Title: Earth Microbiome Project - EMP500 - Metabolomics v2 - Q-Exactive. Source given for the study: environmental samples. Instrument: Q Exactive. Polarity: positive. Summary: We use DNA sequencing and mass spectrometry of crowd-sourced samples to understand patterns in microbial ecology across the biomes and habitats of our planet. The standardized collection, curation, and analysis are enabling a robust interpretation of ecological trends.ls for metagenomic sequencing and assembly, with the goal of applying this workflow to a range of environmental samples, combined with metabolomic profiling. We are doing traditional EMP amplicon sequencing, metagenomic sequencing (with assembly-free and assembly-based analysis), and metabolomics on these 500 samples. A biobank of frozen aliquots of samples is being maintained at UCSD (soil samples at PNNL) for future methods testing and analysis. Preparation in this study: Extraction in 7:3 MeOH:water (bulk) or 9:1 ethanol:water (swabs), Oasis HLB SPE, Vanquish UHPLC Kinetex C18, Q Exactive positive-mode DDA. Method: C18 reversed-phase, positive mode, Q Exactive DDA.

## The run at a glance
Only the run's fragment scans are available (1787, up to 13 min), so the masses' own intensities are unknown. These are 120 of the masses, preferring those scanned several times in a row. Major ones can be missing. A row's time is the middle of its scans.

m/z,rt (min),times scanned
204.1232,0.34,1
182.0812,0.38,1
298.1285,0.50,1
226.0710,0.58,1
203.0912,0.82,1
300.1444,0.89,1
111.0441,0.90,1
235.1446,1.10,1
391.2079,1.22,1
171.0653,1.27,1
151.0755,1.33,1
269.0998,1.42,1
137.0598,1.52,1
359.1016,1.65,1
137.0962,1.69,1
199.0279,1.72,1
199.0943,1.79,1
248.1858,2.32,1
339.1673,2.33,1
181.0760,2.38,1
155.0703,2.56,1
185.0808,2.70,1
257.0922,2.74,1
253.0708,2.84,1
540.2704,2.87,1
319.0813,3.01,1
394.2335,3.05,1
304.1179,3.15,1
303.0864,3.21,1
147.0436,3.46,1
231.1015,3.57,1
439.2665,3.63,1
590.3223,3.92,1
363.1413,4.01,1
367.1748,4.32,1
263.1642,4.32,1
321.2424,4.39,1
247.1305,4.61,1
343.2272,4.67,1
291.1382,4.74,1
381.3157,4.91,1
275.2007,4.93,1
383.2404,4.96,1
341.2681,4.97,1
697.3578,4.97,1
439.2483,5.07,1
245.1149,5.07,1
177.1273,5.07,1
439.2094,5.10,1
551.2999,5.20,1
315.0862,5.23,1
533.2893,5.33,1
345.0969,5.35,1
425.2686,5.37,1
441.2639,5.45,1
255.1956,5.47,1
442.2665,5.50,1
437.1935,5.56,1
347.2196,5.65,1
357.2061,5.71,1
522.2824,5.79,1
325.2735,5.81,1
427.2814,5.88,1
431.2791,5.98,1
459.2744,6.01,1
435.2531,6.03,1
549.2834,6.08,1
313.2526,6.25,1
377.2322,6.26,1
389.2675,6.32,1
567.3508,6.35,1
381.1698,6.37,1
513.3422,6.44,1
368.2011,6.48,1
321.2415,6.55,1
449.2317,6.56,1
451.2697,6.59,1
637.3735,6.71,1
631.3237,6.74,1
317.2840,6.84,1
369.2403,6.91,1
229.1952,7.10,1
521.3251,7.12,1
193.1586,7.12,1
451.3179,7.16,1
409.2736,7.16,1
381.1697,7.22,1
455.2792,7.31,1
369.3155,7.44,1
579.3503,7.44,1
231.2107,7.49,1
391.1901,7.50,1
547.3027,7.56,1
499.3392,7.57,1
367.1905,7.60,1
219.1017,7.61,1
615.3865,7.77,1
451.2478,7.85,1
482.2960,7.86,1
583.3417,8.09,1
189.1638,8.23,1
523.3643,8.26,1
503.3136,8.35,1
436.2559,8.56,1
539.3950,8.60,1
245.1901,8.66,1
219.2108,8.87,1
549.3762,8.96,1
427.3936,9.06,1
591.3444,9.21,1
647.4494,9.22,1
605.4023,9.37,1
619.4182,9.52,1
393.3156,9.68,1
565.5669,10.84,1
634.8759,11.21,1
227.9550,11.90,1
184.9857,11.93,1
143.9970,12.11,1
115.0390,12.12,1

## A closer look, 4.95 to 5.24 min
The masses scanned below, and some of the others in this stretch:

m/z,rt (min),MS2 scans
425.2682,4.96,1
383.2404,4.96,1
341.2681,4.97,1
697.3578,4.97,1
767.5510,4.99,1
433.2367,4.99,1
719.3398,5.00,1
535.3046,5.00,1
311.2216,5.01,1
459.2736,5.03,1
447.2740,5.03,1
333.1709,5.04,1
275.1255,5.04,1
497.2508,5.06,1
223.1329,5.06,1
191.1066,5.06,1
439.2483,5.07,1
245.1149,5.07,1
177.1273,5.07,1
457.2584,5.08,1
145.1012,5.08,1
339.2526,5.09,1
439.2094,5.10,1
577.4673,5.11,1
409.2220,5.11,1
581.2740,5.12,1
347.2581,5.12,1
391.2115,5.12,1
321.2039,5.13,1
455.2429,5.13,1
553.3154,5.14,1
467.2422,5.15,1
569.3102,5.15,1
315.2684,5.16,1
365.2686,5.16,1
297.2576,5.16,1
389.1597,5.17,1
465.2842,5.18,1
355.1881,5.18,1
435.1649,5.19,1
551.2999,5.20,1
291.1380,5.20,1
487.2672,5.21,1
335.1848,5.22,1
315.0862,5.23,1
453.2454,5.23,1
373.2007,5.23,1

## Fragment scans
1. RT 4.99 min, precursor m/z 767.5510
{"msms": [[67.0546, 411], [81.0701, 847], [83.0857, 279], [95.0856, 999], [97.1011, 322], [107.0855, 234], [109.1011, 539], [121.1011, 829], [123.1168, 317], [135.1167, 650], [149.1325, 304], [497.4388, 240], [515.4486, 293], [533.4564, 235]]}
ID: Small ions: 149.1325 C11H17+, 123.1168 C9H15+, 109.1011 C8H13+, 107.0855 C8H11+, 97.1011 C7H13+, 95.0856 C7H11+, 83.0857 C6H11+, 81.0701 C6H9+, 67.0546 C5H7+.

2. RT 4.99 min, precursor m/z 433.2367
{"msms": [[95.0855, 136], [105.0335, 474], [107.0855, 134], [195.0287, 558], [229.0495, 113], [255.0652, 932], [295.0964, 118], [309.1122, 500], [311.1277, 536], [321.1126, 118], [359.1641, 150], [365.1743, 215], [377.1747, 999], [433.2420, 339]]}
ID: Tentative composition C28H33O4+.
Peak assignments:
m/z 433.2420 precursor
m/z 377.1747 C24H25O4+ (loss of C4H8)
m/z 365.1743 C23H25O4+ (loss of C5H8)
m/z 359.1641 C24H23O3+ (loss of C4H10O)
m/z 321.1126 C20H17O4+
m/z 311.1277 C19H19O4+
m/z 309.1122 C19H17O4+
m/z 295.0964 C18H15O4+
m/z 255.0652 C15H11O4+
m/z 229.0495 C13H9O4+
m/z 107.0855 C8H11+
m/z 105.0335 C7H5O+
m/z 95.0855 C7H11+

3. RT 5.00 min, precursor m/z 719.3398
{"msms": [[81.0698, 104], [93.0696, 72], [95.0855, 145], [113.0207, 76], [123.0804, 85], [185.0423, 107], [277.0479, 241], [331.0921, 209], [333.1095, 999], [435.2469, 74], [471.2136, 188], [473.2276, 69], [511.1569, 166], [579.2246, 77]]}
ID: Tentative composition C39H52NaO11+. Another ion of the same compound would help confirm this.
Peak assignments:
m/z 511.1569 C25H28NaO10+
m/z 471.2136 C28H32NaO5+
m/z 333.1095 C19H18NaO4+
m/z 277.0479 C15H10NaO4+
m/z 185.0423 C6H10NaO5+
m/z 123.0804 C8H11O+
m/z 113.0207 C3H6NaO3+
m/z 95.0855 C7H11+
m/z 93.0696 C7H9+
m/z 81.0698 C6H9+

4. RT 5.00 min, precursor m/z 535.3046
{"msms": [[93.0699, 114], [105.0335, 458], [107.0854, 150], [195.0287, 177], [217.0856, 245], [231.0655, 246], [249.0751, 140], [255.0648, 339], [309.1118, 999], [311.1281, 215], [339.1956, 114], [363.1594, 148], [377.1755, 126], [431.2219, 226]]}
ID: C33H43O6+; most likely C33H42O6 as [M+H]+. No structure assigned.
Peak assignments:
m/z 431.2219 C28H31O4+
m/z 377.1755 C24H25O4+
m/z 363.1594 C23H23O4+
m/z 339.1956 C22H27O3+
m/z 311.1281 C19H19O4+
m/z 309.1118 C19H17O4+
m/z 255.0648 C15H11O4+
m/z 249.0751 C13H13O5+
m/z 231.0655 C13H11O4+
m/z 217.0856 C13H13O3+
m/z 195.0287 C9H7O5+
m/z 107.0854 C8H11+
m/z 105.0335 C7H5O+
m/z 93.0699 C7H9+

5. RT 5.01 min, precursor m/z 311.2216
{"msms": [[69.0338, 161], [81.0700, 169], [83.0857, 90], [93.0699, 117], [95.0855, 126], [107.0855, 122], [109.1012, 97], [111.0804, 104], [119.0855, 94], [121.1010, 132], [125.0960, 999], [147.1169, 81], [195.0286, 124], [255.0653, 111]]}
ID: The ion is C18H31O4+.
Peak assignments:
m/z 147.1169 C11H15+
m/z 125.0960 C8H13O+
m/z 119.0855 C9H11+
m/z 111.0804 C7H11O+
m/z 109.1012 C8H13+
m/z 107.0855 C8H11+
m/z 95.0855 C7H11+
m/z 93.0699 C7H9+
m/z 83.0857 C6H11+
m/z 81.0700 C6H9+
m/z 69.0338 C4H5O+

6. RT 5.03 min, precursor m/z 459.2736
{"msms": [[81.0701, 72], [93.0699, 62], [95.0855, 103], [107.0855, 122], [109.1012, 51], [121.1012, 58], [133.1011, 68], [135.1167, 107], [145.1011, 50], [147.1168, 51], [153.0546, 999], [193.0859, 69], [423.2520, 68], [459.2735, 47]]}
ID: The ion is C27H39O6+.
Peak assignments:
m/z 459.2735 precursor
m/z 423.2520 C27H35O4+ (loss of 2 H2O)
m/z 193.0859 C11H13O3+
m/z 153.0546 C8H9O3+
m/z 147.1168 C11H15+
m/z 145.1011 C11H13+
m/z 109.1012 C8H13+
m/z 107.0855 C8H11+
m/z 95.0855 C7H11+
m/z 93.0699 C7H9+
m/z 81.0701 C6H9+

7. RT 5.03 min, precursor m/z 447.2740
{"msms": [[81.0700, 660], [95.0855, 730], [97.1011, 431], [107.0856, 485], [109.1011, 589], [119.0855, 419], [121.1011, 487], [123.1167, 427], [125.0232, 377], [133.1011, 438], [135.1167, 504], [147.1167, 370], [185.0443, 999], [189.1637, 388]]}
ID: The ion is C26H39O6+.
Peak assignments:
m/z 189.1637 C14H21+
m/z 185.0443 C8H9O5+
m/z 147.1167 C11H15+
m/z 125.0232 C6H5O3+
m/z 123.1167 C9H15+
m/z 119.0855 C9H11+
m/z 109.1011 C8H13+
m/z 107.0856 C8H11+
m/z 97.1011 C7H13+
m/z 95.0855 C7H11+
m/z 81.0700 C6H9+

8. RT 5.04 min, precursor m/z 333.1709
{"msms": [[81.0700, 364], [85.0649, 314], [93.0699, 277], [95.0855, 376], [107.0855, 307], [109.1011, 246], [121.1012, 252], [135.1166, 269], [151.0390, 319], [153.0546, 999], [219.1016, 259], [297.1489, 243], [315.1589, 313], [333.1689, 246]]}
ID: Mass differences fit 2 H2O to 297.1489. Small ions: 153.0546 C8H9O3+, 109.1011 C8H13+, 107.0855 C8H11+, 95.0855 C7H11+, 93.0699 C7H9+, 85.0649 C5H9O+, 81.0700 C6H9+.

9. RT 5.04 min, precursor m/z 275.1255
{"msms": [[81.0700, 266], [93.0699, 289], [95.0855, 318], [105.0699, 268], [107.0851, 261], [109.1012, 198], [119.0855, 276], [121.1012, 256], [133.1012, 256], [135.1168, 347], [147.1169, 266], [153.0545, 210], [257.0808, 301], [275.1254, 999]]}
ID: Tentative composition C14H20NaO4+.
Peak assignments:
m/z 275.1254 precursor
m/z 153.0545 C8H9O3+
m/z 147.1169 C11H15+
m/z 119.0855 C9H11+
m/z 109.1012 C8H13+
m/z 107.0851 C8H11+
m/z 105.0699 C8H9+
m/z 95.0855 C7H11+
m/z 93.0699 C7H9+
m/z 81.0700 C6H9+

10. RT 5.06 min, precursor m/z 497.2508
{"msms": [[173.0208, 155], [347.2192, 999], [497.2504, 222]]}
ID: Tentative composition C27H38NaO7+.
Peak assignments:
m/z 497.2504 precursor
m/z 347.2192 C19H32NaO4+
m/z 173.0208 C8H6NaO3+

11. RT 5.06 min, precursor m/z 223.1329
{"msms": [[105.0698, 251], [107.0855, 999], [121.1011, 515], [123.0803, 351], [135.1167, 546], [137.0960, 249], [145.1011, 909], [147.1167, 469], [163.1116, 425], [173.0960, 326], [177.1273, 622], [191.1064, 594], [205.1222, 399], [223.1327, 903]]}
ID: C13H19O3+; most likely C13H18O3 as [M+H]+. No structure assigned.
Peak assignments:
m/z 223.1327 precursor
m/z 205.1222 C13H17O2+ (loss of H2O)
m/z 191.1064 C12H15O2+ (loss of CH4O)
m/z 177.1273 C12H17O+ (loss of CH2O2)
m/z 173.0960 C12H13O+
m/z 163.1116 C11H15O+ (loss of C2H4O2)
m/z 147.1167 C11H15+ (loss of C2H4O3)
m/z 145.1011 C11H13+ (loss of C2H6O3)
m/z 137.0960 C9H13O+ (loss of C4H6O2)
m/z 123.0803 C8H11O+
m/z 107.0855 C8H11+
m/z 105.0698 C8H9+

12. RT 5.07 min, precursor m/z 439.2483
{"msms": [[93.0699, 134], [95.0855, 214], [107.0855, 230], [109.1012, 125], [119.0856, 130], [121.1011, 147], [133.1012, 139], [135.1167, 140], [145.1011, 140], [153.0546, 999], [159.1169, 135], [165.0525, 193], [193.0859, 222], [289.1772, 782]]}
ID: The ion is C27H35O5+.
Peak assignments:
m/z 193.0859 C11H13O3+
m/z 159.1169 C12H15+
m/z 153.0546 C8H9O3+
m/z 145.1011 C11H13+
m/z 119.0856 C9H11+
m/z 109.1012 C8H13+
m/z 107.0855 C8H11+
m/z 95.0855 C7H11+
m/z 93.0699 C7H9+

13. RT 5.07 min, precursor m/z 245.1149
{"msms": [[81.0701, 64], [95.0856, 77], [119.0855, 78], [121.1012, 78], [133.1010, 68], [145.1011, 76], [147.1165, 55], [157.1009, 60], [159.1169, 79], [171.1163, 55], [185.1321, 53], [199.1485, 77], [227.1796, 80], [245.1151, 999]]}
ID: Comes out with scan 11, and together they fit one molecule, C13H18O3, as [M+H]+ there and [M+Na]+ here. So this ion is probably C13H18NaO3+.
Peak assignments:
m/z 245.1151 precursor
m/z 171.1163 C13H15+
m/z 159.1169 C12H15+ (loss of CH3NaO3)
m/z 157.1009 C12H13+
m/z 147.1165 C11H15+ (loss of C2H3NaO3)
m/z 145.1011 C11H13+
m/z 119.0855 C9H11+
m/z 95.0856 C7H11+
m/z 81.0701 C6H9+

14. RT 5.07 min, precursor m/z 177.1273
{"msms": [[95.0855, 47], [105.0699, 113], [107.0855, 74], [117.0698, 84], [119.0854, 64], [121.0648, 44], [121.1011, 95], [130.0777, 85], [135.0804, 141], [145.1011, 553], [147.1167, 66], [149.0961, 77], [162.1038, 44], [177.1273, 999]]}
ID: The ion is C12H17O+.
Peak assignments:
m/z 177.1273 precursor
m/z 149.0961 C10H13O+ (loss of C2H4)
m/z 147.1167 C11H15+ (loss of CH2O)
m/z 145.1011 C11H13+ (loss of CH4O)
m/z 135.0804 C9H11O+ (loss of C3H6)
m/z 130.0777 C10H10+•
m/z 121.0648 C8H9O+ (loss of C4H8)
m/z 119.0854 C9H11+ (loss of C3H6O)
m/z 117.0698 C9H9+ (loss of C3H8O)
m/z 107.0855 C8H11+ (loss of C4H6O)
m/z 105.0699 C8H9+ (loss of C4H8O)
m/z 95.0855 C7H11+ (loss of C5H6O)

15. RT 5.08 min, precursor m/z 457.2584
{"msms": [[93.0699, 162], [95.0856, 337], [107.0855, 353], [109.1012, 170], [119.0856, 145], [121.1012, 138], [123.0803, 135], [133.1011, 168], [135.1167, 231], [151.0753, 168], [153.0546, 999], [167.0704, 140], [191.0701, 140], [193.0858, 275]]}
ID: The ion is C27H37O6+.
Peak assignments:
m/z 193.0858 C11H13O3+
m/z 191.0701 C11H11O3+
m/z 167.0704 C9H11O3+
m/z 153.0546 C8H9O3+
m/z 151.0753 C9H11O2+
m/z 123.0803 C8H11O+
m/z 119.0856 C9H11+
m/z 109.1012 C8H13+
m/z 107.0855 C8H11+
m/z 95.0856 C7H11+
m/z 93.0699 C7H9+

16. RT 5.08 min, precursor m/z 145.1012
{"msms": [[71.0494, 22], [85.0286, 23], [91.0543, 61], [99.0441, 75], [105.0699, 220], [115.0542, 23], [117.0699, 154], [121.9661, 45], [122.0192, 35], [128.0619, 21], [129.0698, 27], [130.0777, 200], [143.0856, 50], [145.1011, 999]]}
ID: The ion is C11H13+.
Peak assignments:
m/z 145.1011 precursor
m/z 130.0777 C10H10+•
m/z 129.0698 C10H9+ (loss of CH4)
m/z 117.0699 C9H9+ (loss of C2H4)
m/z 115.0542 C9H7+ (loss of C2H6)
m/z 105.0699 C8H9+ (loss of C3H4)
m/z 91.0543 C7H7+ (loss of C4H6)

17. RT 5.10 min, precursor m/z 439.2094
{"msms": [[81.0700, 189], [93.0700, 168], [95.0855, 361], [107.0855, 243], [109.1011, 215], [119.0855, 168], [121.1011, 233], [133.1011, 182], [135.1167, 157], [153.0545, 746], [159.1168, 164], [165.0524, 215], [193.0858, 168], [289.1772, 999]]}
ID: Tentative composition C24H32NaO6+.
Peak assignments:
m/z 289.1772 C16H26NaO3+
m/z 193.0858 C11H13O3+
m/z 165.0524 C7H10NaO3+
m/z 159.1168 C12H15+
m/z 153.0545 C8H9O3+
m/z 119.0855 C9H11+
m/z 109.1011 C8H13+
m/z 107.0855 C8H11+
m/z 95.0855 C7H11+
m/z 93.0700 C7H9+
m/z 81.0700 C6H9+
Chance of each structure for C24H32O6 [M+Na]+:
Hellebrigenin, CC12CCC3C(CCC4(O)CC(O)CCC34C=O)C1(O)CCC2c1ccc(=O)oc1: 0.10
not listed: 0.90

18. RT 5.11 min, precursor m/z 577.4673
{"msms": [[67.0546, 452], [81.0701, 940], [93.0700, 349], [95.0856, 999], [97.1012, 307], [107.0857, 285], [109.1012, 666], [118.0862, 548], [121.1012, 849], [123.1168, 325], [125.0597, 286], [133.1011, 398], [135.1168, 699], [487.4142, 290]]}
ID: C32H65O8+; most likely C32H64O8 as [M+H]+. No structure assigned.
Peak assignments:
m/z 487.4142 C32H55O3+
m/z 125.0597 C7H9O2+
m/z 123.1168 C9H15+
m/z 109.1012 C8H13+
m/z 107.0857 C8H11+
m/z 97.1012 C7H13+
m/z 95.0856 C7H11+
m/z 93.0700 C7H9+
m/z 81.0701 C6H9+
m/z 67.0546 C5H7+
Chance of each structure for C32H64O8 [M+H]+:
OCC1(CO)CCCCCCCCCCCCCCCCCCCCC(CO)(CO)C(CO)(CO)C1(CO)CO: 0.21
cyclodotriacontane-1,1,2,2,3,3,4,4-octol, OC1(O)CCCCCCCCCCCCCCCCCCCCCCCCCCCCC(O)(O)C(O)(O)C1(O)O: 0.07
not listed: 0.72

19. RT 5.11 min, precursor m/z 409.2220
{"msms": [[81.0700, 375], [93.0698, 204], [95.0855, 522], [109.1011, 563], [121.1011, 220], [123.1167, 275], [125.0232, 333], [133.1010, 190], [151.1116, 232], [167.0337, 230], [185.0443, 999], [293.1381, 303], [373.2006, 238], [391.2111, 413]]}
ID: The ion is C22H33O7+.
Peak assignments:
m/z 391.2111 C22H31O6+ (loss of H2O)
m/z 373.2006 C22H29O5+ (loss of 2 H2O)
m/z 293.1381 C16H21O5+
m/z 185.0443 C8H9O5+
m/z 167.0337 C8H7O4+
m/z 151.1116 C10H15O+
m/z 125.0232 C6H5O3+
m/z 123.1167 C9H15+
m/z 109.1011 C8H13+
m/z 95.0855 C7H11+
m/z 93.0698 C7H9+
m/z 81.0700 C6H9+

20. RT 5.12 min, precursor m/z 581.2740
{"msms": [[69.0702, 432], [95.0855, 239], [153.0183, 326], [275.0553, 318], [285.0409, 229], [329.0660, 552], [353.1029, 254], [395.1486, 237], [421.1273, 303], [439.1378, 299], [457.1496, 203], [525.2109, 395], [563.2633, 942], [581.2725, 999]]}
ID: Tentative composition C33H41O9+.
Peak assignments:
m/z 581.2725 precursor
m/z 563.2633 C33H39O8+ (loss of H2O)
m/z 525.2109 C29H33O9+ (loss of C4H8)
m/z 457.1496 C24H25O9+
m/z 439.1378 C24H23O8+
m/z 421.1273 C24H21O7+
m/z 395.1486 C23H23O6+
m/z 353.1029 C20H17O6+
m/z 329.0660 C17H13O7+
m/z 275.0553 C14H11O6+
m/z 153.0183 C7H5O4+
m/z 95.0855 C7H11+
m/z 69.0702 C5H9+

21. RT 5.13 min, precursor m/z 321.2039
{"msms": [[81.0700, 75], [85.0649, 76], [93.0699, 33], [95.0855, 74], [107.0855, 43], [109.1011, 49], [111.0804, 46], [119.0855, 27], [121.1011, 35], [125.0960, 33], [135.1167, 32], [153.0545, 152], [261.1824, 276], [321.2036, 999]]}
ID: C17H30NaO4+; most likely C17H30O4 as [M+Na]+. No structure assigned.
Peak assignments:
m/z 321.2036 precursor
m/z 261.1824 C15H26NaO2+ (loss of C2H4O2)
m/z 153.0545 C8H9O3+
m/z 125.0960 C8H13O+
m/z 119.0855 C9H11+
m/z 111.0804 C7H11O+
m/z 109.1011 C8H13+
m/z 107.0855 C8H11+
m/z 95.0855 C7H11+
m/z 93.0699 C7H9+
m/z 85.0649 C5H9O+
m/z 81.0700 C6H9+

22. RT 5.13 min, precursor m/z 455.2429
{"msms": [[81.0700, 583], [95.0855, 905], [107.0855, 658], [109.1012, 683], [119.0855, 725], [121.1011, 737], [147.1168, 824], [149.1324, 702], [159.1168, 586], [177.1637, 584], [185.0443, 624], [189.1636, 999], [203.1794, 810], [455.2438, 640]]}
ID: Formula candidates: C27H35O6+ 0.82. Under C27H35O6+: fragment formulas: 203.1794 C15H23+, 189.1636 C14H21+, 185.0443 C8H9O5+, 177.1637 C13H21+, 159.1168 C12H15+, 149.1324 C11H17+, 147.1168 C11H15+, 119.0855 C9H11+, 109.1012 C8H13+, 107.0855 C8H11+, 95.0855 C7H11+, 81.0700 C6H9+.

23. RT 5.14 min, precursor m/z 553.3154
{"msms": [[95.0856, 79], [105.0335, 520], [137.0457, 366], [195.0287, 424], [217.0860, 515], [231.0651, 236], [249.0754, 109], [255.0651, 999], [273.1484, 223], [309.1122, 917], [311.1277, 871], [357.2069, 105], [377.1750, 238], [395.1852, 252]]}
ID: Formula candidates: C33H45O7+ 0.74. Under C33H45O7+: assigned ions: 395.1852 C24H27O5+, 377.1750 C24H25O4+, 357.2069 C22H29O4+, 311.1277 C19H19O4+, 309.1122 C19H17O4+, 273.1484 C17H21O3+, 255.0651 C15H11O4+, 249.0754 C13H13O5+, 231.0651 C13H11O4+, 217.0860 C13H13O3+, 195.0287 C9H7O5+, 105.0335 C7H5O+, 95.0856 C7H11+.

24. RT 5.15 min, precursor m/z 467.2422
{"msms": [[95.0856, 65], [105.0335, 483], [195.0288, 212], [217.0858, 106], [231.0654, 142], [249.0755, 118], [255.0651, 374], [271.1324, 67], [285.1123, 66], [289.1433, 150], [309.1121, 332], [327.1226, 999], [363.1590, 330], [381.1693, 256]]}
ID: C28H35O6+; most likely C28H34O6 as [M+H]+. No structure assigned.
Peak assignments:
m/z 381.1693 C23H25O5+ (loss of C5H10O)
m/z 363.1590 C23H23O4+
m/z 327.1226 C19H19O5+
m/z 309.1121 C19H17O4+
m/z 289.1433 C17H21O4+
m/z 285.1123 C17H17O4+
m/z 271.1324 C17H19O3+
m/z 255.0651 C15H11O4+
m/z 249.0755 C13H13O5+
m/z 231.0654 C13H11O4+
m/z 217.0858 C13H13O3+
m/z 195.0288 C9H7O5+
m/z 105.0335 C7H5O+
m/z 95.0856 C7H11+

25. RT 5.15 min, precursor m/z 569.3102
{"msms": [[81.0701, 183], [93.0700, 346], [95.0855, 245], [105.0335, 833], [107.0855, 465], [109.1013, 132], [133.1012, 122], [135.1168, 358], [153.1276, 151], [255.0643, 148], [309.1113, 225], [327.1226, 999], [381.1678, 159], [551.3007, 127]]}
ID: The ion is C33H45O8+.
Peak assignments:
m/z 551.3007 C33H43O7+ (loss of H2O)
m/z 327.1226 C19H19O5+
m/z 309.1113 C19H17O4+
m/z 255.0643 C15H11O4+
m/z 153.1276 C10H17O+
m/z 109.1013 C8H13+
m/z 107.0855 C8H11+
m/z 105.0335 C7H5O+
m/z 95.0855 C7H11+
m/z 93.0700 C7H9+
m/z 81.0701 C6H9+

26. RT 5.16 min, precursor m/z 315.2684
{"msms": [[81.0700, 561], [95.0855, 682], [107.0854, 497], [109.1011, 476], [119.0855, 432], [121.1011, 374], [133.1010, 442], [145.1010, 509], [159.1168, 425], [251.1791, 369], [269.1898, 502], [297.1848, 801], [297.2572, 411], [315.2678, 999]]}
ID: The ion is C22H35O+.
Peak assignments:
m/z 315.2678 precursor
m/z 297.2572 C22H33+ (loss of H2O)
m/z 159.1168 C12H15+
m/z 145.1010 C11H13+
m/z 119.0855 C9H11+
m/z 109.1011 C8H13+
m/z 107.0854 C8H11+
m/z 95.0855 C7H11+
m/z 81.0700 C6H9+

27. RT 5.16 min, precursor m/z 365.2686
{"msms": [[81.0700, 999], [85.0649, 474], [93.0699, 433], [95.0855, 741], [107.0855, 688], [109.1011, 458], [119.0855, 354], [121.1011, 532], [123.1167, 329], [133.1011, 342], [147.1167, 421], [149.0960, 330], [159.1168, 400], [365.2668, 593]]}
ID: The ion is C22H37O4+.
Peak assignments:
m/z 365.2668 precursor
m/z 159.1168 C12H15+
m/z 149.0960 C10H13O+
m/z 147.1167 C11H15+
m/z 123.1167 C9H15+
m/z 119.0855 C9H11+
m/z 109.1011 C8H13+
m/z 107.0855 C8H11+
m/z 95.0855 C7H11+
m/z 93.0699 C7H9+
m/z 85.0649 C5H9O+
m/z 81.0700 C6H9+

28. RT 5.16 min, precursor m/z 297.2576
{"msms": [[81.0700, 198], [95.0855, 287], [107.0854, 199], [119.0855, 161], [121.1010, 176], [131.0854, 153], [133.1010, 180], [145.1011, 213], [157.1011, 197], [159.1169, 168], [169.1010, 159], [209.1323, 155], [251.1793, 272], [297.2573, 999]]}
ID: The ion is C22H33+. Another ion of the same compound would help confirm this.
Peak assignments:
m/z 297.2573 precursor
m/z 169.1010 C13H13+
m/z 159.1169 C12H15+
m/z 157.1011 C12H13+
m/z 145.1011 C11H13+
m/z 131.0854 C10H11+
m/z 119.0855 C9H11+
m/z 107.0854 C8H11+
m/z 95.0855 C7H11+
m/z 81.0700 C6H9+

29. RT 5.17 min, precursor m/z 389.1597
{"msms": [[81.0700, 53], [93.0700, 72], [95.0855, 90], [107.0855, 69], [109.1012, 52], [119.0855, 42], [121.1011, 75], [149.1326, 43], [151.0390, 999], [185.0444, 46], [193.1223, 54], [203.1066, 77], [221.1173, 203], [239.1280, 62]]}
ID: The ion is C21H25O7+.
Peak assignments:
m/z 239.1280 C13H19O4+
m/z 221.1173 C13H17O3+
m/z 203.1066 C13H15O2+
m/z 193.1223 C12H17O2+
m/z 185.0444 C8H9O5+
m/z 151.0390 C8H7O3+
m/z 149.1326 C11H17+
m/z 119.0855 C9H11+
m/z 109.1012 C8H13+
m/z 107.0855 C8H11+
m/z 95.0855 C7H11+
m/z 93.0700 C7H9+
m/z 81.0700 C6H9+

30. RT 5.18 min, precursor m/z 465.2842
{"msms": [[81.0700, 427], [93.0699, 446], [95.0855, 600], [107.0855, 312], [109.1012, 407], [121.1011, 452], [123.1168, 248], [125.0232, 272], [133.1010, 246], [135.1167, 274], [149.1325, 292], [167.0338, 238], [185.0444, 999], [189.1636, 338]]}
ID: The ion is C26H41O7+.
Peak assignments:
m/z 189.1636 C14H21+
m/z 185.0444 C8H9O5+
m/z 167.0338 C8H7O4+
m/z 149.1325 C11H17+
m/z 125.0232 C6H5O3+
m/z 123.1168 C9H15+
m/z 109.1012 C8H13+
m/z 107.0855 C8H11+
m/z 95.0855 C7H11+
m/z 93.0699 C7H9+
m/z 81.0700 C6H9+

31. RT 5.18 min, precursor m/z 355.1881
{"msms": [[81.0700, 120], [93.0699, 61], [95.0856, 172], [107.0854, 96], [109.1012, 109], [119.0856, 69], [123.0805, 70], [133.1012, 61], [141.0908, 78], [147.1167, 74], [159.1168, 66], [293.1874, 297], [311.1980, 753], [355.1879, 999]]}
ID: C20H28NaO4+; most likely C20H28O4 as [M+Na]+. No structure assigned.
Peak assignments:
m/z 355.1879 precursor
m/z 311.1980 C19H28NaO2+ (loss of CO2)
m/z 293.1874 C19H26NaO+ (loss of CH2O3)
m/z 159.1168 C12H15+
m/z 147.1167 C11H15+
m/z 141.0908 C8H13O2+
m/z 123.0805 C8H11O+
m/z 119.0856 C9H11+
m/z 109.1012 C8H13+
m/z 107.0854 C8H11+
m/z 95.0856 C7H11+
m/z 93.0699 C7H9+
m/z 81.0700 C6H9+

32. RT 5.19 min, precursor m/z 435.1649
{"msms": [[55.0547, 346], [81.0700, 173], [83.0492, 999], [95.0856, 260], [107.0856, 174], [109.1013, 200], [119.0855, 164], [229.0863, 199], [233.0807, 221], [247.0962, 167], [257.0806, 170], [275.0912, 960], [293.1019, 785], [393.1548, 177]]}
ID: Tentative composition C22H27O9+.
Peak assignments:
m/z 393.1548 C20H25O8+ (loss of C2H2O)
m/z 293.1019 C15H17O6+
m/z 275.0912 C15H15O5+
m/z 257.0806 C15H13O4+
m/z 247.0962 C14H15O4+
m/z 233.0807 C13H13O4+
m/z 229.0863 C14H13O3+
m/z 119.0855 C9H11+
m/z 109.1013 C8H13+
m/z 107.0856 C8H11+
m/z 95.0856 C7H11+
m/z 83.0492 C5H7O+
m/z 81.0700 C6H9+
m/z 55.0547 C4H7+

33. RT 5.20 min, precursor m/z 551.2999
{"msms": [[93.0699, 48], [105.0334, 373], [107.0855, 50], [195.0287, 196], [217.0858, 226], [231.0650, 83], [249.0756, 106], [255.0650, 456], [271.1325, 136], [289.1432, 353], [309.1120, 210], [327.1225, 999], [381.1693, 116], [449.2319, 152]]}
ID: The ion is C33H43O7+.
Peak assignments:
m/z 449.2319 C28H33O5+
m/z 381.1693 C23H25O5+
m/z 327.1225 C19H19O5+
m/z 309.1120 C19H17O4+
m/z 289.1432 C17H21O4+
m/z 271.1325 C17H19O3+
m/z 255.0650 C15H11O4+
m/z 249.0756 C13H13O5+
m/z 231.0650 C13H11O4+
m/z 217.0858 C13H13O3+
m/z 195.0287 C9H7O5+
m/z 107.0855 C8H11+
m/z 105.0334 C7H5O+
m/z 93.0699 C7H9+

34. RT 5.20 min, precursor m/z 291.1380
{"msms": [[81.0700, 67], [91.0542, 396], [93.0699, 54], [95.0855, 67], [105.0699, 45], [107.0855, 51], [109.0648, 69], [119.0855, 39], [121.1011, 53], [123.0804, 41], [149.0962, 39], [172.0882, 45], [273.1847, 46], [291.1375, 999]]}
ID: The ion is C20H19O2+. Another ion of the same compound would help confirm this.
Peak assignments:
m/z 291.1375 precursor
m/z 172.0882 C12H12O+•
m/z 149.0962 C10H13O+
m/z 123.0804 C8H11O+
m/z 119.0855 C9H11+
m/z 109.0648 C7H9O+
m/z 107.0855 C8H11+
m/z 105.0699 C8H9+
m/z 95.0855 C7H11+
m/z 93.0699 C7H9+
m/z 91.0542 C7H7+
m/z 81.0700 C6H9+

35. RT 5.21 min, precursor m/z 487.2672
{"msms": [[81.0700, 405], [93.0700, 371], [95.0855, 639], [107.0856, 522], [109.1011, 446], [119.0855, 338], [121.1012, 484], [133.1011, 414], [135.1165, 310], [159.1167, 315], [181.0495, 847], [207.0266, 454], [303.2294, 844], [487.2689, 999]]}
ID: Small ions: 159.1167 C12H15+, 119.0855 C9H11+, 109.1011 C8H13+, 107.0856 C8H11+, 95.0855 C7H11+, 93.0700 C7H9+, 81.0700 C6H9+. Formula candidates: C26H40NaO7+ 0.37.

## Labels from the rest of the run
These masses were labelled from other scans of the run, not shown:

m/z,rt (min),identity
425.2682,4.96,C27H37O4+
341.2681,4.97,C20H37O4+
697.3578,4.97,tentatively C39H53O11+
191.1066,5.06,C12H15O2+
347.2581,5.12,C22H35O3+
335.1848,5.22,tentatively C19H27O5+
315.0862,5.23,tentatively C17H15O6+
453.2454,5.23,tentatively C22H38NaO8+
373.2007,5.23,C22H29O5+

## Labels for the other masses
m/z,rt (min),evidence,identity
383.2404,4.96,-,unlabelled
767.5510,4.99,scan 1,unlabelled
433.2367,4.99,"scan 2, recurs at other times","tentatively C28H33O4+ (perhaps background, or a peak's tail)"
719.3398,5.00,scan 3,tentatively C39H52NaO11+
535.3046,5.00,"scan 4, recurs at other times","probably C33H42O6 [M+H]+ (perhaps background, or a peak's tail)"
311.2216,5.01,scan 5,C18H31O4+
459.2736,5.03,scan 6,C27H39O6+
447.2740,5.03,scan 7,C26H39O6+
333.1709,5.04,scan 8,unlabelled
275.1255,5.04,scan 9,tentatively C14H20NaO4+
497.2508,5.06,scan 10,tentatively C27H38NaO7+
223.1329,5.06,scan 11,probably C13H18O3 [M+H]+
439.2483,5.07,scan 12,C27H35O5+
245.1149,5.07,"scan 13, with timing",probably [M+Na]+ of the molecule that gives 223.1329 (C13H18O3)
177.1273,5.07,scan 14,C12H17O+
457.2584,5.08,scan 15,C27H37O6+
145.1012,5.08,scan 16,C11H13+
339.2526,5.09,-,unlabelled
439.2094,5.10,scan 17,tentatively C24H32NaO6+
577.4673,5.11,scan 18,probably C32H64O8 [M+H]+
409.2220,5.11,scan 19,C22H33O7+
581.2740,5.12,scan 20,tentatively C33H41O9+
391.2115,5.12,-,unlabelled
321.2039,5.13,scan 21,probably C17H30O4 [M+Na]+
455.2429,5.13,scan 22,unlabelled
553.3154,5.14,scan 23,unlabelled
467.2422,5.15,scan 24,probably C28H34O6 [M+H]+
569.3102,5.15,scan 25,C33H45O8+
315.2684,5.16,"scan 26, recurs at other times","C22H35O+ (perhaps background, or a peak's tail)"
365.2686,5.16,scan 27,C22H37O4+
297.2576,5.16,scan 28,probably C22H33+
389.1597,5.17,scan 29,C21H25O7+
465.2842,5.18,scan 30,C26H41O7+
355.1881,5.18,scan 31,probably C20H28O4 [M+Na]+
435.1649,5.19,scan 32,tentatively C22H27O9+
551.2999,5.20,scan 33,C33H43O7+
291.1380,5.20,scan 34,probably C20H19O2+
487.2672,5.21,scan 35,unlabelled

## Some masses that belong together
- At 5.06 min, 2 masses probably come from one molecule, C13H18O3: 223.1329 [M+H]+ and 245.1149 [M+Na]+.